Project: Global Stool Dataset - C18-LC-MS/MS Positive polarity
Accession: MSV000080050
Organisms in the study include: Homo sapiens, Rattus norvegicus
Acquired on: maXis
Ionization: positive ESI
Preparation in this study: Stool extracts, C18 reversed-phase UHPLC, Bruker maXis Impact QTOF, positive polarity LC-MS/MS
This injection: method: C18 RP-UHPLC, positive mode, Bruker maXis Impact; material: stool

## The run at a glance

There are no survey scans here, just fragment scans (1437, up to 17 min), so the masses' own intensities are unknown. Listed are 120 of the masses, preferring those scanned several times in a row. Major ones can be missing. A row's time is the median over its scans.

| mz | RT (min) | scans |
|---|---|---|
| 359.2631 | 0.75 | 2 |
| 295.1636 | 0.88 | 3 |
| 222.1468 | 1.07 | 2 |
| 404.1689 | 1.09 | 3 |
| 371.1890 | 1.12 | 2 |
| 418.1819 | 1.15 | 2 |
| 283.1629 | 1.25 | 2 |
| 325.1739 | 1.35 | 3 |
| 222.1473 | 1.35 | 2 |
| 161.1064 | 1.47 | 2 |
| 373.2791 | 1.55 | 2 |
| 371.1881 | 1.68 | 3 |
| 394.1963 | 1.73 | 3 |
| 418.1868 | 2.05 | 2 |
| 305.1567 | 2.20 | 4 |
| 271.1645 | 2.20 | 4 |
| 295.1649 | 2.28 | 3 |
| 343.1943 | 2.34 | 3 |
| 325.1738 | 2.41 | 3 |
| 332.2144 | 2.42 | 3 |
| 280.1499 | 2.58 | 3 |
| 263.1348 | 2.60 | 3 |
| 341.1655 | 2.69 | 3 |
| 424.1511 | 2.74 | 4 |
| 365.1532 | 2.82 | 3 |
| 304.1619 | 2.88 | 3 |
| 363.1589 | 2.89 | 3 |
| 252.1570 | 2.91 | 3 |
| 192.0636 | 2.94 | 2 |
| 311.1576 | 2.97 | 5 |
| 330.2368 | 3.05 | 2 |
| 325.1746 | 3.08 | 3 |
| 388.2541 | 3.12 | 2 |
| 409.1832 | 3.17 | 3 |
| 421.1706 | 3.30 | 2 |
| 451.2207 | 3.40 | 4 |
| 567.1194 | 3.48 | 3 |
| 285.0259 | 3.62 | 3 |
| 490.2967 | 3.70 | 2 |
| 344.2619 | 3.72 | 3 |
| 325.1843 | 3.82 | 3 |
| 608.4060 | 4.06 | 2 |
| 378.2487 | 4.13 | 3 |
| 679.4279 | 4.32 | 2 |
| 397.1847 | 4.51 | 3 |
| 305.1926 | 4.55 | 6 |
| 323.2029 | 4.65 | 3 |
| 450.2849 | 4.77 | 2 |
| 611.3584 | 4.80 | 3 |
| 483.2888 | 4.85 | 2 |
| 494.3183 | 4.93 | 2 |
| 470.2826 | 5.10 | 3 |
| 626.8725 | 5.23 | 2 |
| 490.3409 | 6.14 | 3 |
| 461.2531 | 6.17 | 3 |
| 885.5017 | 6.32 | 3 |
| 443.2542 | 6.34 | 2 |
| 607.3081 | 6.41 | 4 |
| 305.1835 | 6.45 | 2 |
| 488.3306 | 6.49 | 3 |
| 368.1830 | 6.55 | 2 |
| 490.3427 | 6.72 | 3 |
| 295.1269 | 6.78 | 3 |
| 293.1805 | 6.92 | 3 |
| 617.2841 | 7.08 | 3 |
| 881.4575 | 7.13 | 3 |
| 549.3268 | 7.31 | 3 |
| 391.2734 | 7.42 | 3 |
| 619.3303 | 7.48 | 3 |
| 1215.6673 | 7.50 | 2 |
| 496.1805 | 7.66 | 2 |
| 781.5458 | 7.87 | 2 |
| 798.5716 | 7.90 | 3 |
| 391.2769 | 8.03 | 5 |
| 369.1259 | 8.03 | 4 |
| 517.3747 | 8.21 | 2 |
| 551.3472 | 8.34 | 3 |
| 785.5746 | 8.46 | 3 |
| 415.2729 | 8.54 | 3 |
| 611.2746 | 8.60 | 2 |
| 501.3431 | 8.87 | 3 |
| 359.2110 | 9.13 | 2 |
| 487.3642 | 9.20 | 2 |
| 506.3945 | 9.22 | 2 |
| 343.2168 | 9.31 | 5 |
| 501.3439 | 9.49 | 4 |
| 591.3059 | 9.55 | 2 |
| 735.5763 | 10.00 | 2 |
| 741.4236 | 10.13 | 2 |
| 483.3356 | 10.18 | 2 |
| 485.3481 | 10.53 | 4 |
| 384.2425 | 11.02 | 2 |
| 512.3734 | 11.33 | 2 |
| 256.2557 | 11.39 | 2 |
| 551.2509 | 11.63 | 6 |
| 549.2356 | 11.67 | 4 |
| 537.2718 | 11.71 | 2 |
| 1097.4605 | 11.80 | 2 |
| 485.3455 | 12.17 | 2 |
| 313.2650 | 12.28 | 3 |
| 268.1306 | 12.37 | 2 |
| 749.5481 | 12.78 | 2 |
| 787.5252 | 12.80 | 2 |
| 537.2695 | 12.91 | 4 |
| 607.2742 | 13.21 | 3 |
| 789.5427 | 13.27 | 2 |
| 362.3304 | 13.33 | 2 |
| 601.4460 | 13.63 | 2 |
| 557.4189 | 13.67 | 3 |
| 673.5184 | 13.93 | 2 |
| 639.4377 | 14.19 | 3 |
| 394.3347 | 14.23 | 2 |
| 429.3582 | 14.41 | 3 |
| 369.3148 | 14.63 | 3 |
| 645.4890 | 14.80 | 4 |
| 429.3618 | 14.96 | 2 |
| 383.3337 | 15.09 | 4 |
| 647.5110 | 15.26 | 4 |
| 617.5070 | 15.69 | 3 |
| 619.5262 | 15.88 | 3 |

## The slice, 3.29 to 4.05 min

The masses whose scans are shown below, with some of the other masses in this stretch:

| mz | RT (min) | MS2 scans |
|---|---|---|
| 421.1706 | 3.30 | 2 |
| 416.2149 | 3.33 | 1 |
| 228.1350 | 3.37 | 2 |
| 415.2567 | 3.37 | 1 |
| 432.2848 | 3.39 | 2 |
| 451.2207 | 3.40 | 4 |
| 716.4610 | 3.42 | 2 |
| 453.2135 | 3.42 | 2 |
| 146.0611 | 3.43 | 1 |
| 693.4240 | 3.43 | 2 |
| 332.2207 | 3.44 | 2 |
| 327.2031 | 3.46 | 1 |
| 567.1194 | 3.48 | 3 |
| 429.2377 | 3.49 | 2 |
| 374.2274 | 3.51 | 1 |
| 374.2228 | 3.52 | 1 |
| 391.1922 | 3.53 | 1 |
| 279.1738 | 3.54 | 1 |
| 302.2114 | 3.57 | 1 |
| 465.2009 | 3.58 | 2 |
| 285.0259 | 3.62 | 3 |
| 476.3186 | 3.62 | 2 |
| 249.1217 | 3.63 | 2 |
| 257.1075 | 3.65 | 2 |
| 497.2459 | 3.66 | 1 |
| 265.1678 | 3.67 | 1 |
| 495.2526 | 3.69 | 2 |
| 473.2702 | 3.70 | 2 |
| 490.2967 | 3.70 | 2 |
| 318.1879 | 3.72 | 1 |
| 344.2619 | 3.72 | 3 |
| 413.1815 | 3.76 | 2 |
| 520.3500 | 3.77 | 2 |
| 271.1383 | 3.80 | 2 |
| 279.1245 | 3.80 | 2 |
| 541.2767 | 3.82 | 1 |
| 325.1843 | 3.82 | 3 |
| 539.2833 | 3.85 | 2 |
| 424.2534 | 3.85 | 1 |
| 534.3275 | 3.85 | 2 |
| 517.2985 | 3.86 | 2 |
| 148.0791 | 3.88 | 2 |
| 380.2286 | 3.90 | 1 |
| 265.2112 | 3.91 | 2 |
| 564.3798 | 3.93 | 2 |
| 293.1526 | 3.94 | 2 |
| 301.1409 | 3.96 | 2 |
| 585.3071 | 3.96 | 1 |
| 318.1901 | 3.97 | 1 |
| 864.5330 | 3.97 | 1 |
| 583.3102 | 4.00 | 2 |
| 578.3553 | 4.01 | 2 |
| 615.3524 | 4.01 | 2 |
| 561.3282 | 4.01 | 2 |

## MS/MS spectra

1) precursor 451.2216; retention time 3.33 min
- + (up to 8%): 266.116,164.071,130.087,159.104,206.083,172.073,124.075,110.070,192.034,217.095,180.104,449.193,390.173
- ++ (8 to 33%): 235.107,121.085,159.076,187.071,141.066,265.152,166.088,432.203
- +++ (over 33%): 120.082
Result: By mass alone: 130.087 C6H12NO2+, 120.082 C8H10N+. Formula: undetermined. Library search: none.

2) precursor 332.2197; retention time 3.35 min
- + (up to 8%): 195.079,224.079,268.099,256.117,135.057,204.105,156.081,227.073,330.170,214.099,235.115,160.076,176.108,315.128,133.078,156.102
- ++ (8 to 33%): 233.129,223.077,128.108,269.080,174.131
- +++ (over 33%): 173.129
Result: Likely formula C15H29N3O5 ([M+H]+, ion C15H30N3O5+). This scan alone may not settle the call.
Peak formulas, by exact mass: 156.081 C11H10N+ | 173.129 C8H17N2O2+ | 233.129 C13H17N2O2+

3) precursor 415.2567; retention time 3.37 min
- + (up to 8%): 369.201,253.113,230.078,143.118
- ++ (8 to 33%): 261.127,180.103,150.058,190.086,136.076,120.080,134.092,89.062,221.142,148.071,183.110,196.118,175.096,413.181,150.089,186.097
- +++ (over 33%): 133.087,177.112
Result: By mass alone: 143.118 C7H15N2O+, 120.080 C8H10N+. Formula: undetermined. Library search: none.

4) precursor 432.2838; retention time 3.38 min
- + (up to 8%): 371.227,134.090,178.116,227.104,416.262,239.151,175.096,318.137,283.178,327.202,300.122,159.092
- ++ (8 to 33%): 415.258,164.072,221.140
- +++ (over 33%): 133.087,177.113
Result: Ion formula C18H42NO10+; adduct and structure open. Class: Organooxygen compounds.
Peak formulas, by exact mass: 177.113 C8H17O4+ | 221.140 C10H21O5+ | 227.104 C15H15O2+ | 371.227 C16H35O9+ (loss of C2H7NO)

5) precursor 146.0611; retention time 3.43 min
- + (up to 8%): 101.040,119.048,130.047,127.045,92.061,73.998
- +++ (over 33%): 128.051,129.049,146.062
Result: Tentative composition C9H8NO+. This scan alone may not settle the call.

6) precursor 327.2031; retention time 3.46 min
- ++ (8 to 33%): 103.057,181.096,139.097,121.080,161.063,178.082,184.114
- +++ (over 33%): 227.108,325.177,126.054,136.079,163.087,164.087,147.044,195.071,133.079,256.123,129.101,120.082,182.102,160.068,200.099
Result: By mass alone: 120.082 C8H10N+. Formula: undetermined. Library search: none.

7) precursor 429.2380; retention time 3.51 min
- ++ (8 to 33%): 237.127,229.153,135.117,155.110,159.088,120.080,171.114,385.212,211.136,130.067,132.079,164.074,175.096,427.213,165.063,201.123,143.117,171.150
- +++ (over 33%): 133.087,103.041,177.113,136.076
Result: By mass alone: 171.150 C9H19N2O+, 136.076 C8H10NO+, 135.117 C10H15+, 120.080 C8H10N+. Formula: undetermined. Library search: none.

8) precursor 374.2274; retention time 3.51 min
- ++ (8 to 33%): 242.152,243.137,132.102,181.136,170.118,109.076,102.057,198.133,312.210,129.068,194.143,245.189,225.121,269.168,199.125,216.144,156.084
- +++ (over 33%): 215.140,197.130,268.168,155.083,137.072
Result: Likely formula C17H31N3O6 ([M+H]+, ion C17H32N3O6+).
Peak formulas, by exact mass: 109.076 C6H9N2+ | 132.102 C6H14NO2+ | 137.072 C7H9N2O+ | 170.118 C9H16NO2+ | 215.140 C10H19N2O3+ | 242.152 C16H20NO+ | 243.137 C16H19O2+ | 269.168 C10H25N2O6+

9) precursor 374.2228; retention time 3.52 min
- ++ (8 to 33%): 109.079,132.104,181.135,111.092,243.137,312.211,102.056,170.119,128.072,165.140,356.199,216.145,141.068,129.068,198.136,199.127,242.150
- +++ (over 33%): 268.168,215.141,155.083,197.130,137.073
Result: By mass alone: 111.092 C6H11N2+. Formula: undetermined. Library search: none.

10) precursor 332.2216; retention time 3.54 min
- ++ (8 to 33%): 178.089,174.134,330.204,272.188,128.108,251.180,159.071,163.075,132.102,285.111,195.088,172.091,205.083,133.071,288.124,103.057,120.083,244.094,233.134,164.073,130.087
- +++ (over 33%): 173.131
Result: Tentative composition C20H30NO3+.
Peak formulas, by exact mass: 128.108 C7H14NO+ | 132.102 C6H14NO2+ | 163.075 C10H11O2+ | 173.131 C13H17+ | 251.180 C19H23+

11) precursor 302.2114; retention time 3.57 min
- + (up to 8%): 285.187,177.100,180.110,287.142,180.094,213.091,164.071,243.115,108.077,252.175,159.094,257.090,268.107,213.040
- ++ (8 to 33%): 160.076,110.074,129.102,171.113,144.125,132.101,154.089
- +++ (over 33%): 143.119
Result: Tentative composition C19H28NO2+. Some main peaks are unassigned, so the spectrum may be mixed.

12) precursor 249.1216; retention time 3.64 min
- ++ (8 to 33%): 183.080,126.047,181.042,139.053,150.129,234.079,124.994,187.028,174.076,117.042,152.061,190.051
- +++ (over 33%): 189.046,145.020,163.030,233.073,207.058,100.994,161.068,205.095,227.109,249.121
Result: Likely calcium adduct ion: CaC10H24NOCl+.

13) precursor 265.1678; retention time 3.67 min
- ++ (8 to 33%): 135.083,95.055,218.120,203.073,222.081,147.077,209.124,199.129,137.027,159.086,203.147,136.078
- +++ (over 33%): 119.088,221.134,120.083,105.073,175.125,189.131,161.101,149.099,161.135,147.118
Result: Formula: undetermined. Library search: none.

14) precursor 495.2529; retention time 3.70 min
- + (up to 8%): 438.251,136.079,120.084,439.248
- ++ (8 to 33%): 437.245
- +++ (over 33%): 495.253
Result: Ranked ion formulas (unconfirmed): C25H39N2O6S+, score 0.13. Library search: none.

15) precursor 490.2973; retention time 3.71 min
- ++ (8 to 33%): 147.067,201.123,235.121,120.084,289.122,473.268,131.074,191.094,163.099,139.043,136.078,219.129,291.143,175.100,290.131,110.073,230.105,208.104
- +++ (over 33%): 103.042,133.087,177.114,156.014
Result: Tentative composition C24H44NO9+. This spectrum alone may not be enough to confirm it.
Peak formulas, by exact mass: 156.014 C2H6NO7+ | 291.143 C13H23O7+

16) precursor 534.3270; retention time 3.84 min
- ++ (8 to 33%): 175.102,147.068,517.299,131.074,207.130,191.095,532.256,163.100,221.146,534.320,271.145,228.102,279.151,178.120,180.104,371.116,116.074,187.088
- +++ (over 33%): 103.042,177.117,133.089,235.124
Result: Precursor loses NH3 to 517.299. Formula: undetermined. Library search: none.

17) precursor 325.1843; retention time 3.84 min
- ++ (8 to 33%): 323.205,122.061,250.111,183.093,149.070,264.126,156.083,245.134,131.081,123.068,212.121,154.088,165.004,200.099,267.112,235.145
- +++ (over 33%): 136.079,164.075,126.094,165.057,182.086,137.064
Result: By mass alone: 122.061 C7H8NO+. Formula: undetermined. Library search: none.

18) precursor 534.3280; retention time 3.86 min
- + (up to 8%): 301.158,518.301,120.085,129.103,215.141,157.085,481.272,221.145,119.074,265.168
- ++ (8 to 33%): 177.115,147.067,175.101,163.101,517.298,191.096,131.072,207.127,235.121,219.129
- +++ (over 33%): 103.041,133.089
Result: Precursor loses NH3 to 517.298. By mass alone: 129.103 C6H13N2O+. Formula: undetermined. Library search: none.

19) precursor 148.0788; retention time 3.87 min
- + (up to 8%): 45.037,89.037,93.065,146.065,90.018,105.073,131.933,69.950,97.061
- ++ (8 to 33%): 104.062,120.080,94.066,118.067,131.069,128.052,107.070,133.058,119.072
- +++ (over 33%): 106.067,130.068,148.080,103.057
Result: Tentative composition C6H14NOS+. This spectrum alone may not be enough to confirm it.
Peak formulas, by exact mass: 94.066 C6H8N+ | 103.057 C5H11S+ (loss of CH3NO) | 105.073 C5H13S+ (loss of HNCO) | 106.067 C4H12NS+ (loss of C2H2O) | 130.068 C6H12NS+ (loss of H2O) | 148.080 C6H14NOS+ precursor

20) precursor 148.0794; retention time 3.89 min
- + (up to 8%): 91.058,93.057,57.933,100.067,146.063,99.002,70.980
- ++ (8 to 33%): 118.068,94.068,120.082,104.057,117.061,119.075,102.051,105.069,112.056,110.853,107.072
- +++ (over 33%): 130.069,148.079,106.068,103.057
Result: Tentative composition C6H14NOS+. This spectrum alone may not be enough to confirm it.
Peak formulas, by exact mass: 91.058 C4H11S+ (loss of C2H3NO) | 103.057 C5H11S+ (loss of CH3NO) | 106.068 C4H12NS+ (loss of C2H2O) | 118.068 C5H12NS+ (loss of CH2O) | 130.069 C6H12NS+ (loss of H2O) | 148.079 C6H14NOS+ precursor

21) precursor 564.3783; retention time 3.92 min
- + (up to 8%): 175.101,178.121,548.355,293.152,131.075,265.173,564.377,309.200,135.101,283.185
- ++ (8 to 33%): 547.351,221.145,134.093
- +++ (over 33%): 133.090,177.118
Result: Tentative composition C28H54NO10+. This spectrum alone may not be enough to confirm it. Some main peaks are unassigned, so the spectrum may be mixed.

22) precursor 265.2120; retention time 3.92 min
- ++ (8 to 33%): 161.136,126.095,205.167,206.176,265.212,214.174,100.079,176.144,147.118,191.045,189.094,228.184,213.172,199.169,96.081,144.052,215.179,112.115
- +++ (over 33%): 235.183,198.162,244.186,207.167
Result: Formula: undetermined. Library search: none.

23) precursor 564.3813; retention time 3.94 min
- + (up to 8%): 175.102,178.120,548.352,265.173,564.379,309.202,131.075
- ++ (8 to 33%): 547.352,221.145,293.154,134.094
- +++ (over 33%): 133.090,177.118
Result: Precursor loses NH3 to 547.352. Ranked ion formulas (unconfirmed): C31H54N3O4S+, score 0.12. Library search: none.

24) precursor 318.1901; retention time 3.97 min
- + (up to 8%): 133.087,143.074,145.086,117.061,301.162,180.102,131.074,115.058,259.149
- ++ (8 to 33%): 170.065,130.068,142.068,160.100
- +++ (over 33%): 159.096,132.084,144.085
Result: Tentative composition C15H28NO6+. This spectrum alone may not be enough to confirm it. Some main peaks are unassigned, so the spectrum may be mixed.

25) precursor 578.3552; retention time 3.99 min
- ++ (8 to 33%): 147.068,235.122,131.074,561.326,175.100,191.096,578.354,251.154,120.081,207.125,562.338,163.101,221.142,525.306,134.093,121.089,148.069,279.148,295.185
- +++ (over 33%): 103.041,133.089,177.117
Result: Precursor loses NH3 to 561.326. By mass alone: 120.081 C8H10N+. Formula: undetermined. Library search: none.

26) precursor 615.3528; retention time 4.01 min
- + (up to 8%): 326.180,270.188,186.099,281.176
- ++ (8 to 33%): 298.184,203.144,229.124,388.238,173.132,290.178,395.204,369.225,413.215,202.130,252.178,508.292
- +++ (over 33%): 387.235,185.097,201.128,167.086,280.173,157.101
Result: By mass alone: 173.132 C13H17+, 157.101 C12H13+. Formula: undetermined. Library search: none.

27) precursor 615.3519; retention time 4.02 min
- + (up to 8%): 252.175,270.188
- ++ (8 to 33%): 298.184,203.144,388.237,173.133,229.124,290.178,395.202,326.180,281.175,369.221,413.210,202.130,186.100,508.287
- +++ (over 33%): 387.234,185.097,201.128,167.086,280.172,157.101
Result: By mass alone: 173.133 C13H17+, 157.101 C12H13+. Formula: undetermined. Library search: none.

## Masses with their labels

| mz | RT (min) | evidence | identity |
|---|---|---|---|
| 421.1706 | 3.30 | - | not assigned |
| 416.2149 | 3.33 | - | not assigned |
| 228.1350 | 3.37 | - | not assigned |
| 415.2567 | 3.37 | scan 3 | not assigned |
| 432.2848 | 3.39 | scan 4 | C18H42NO10+ |
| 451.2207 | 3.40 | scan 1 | not assigned |
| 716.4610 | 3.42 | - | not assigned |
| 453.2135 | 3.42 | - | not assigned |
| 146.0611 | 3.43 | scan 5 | tentatively C9H8NO+ |
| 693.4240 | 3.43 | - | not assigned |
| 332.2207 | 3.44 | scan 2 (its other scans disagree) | probably C15H29N3O5 [M+H]+ |
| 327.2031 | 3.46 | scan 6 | not assigned |
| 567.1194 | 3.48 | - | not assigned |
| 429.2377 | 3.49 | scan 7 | not assigned |
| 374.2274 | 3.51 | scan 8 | probably C17H31N3O6 [M+H]+ |
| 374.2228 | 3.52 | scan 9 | not assigned |
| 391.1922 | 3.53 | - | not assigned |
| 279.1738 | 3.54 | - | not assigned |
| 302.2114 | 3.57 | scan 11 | tentatively C19H28NO2+ (the spectrum may be mixed) |
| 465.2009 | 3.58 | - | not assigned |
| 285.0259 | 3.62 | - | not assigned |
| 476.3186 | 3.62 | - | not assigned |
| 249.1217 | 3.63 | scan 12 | probably a calcium adduct ion |
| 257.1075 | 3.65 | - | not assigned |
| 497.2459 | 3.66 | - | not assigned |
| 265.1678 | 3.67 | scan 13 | not assigned |
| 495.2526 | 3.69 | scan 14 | not assigned |
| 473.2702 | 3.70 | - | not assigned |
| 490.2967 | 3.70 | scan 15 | tentatively C24H44NO9+ |
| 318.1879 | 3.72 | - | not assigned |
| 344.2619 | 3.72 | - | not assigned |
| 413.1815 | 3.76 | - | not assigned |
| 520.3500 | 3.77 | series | probably a PEG-type polymer or detergent, in a series 44.026 Da apart in neutral mass |
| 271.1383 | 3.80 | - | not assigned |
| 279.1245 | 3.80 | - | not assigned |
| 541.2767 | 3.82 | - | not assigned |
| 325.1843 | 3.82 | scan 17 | not assigned |
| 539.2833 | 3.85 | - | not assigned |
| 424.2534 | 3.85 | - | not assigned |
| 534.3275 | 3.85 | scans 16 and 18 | not assigned |
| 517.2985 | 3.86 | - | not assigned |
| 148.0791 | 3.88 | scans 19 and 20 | tentatively C6H14NOS+ |
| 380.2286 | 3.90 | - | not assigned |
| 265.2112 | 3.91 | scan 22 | not assigned |
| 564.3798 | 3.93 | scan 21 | tentatively C28H54NO10+ (the spectrum may be mixed), in a PEG-type series, so probably a contaminant |
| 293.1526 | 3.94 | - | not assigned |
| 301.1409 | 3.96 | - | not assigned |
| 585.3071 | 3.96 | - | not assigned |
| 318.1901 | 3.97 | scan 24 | tentatively C15H28NO6+ (the spectrum may be mixed) |
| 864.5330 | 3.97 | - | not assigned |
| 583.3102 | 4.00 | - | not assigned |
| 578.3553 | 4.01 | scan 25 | not assigned |
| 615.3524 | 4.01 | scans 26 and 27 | not assigned |
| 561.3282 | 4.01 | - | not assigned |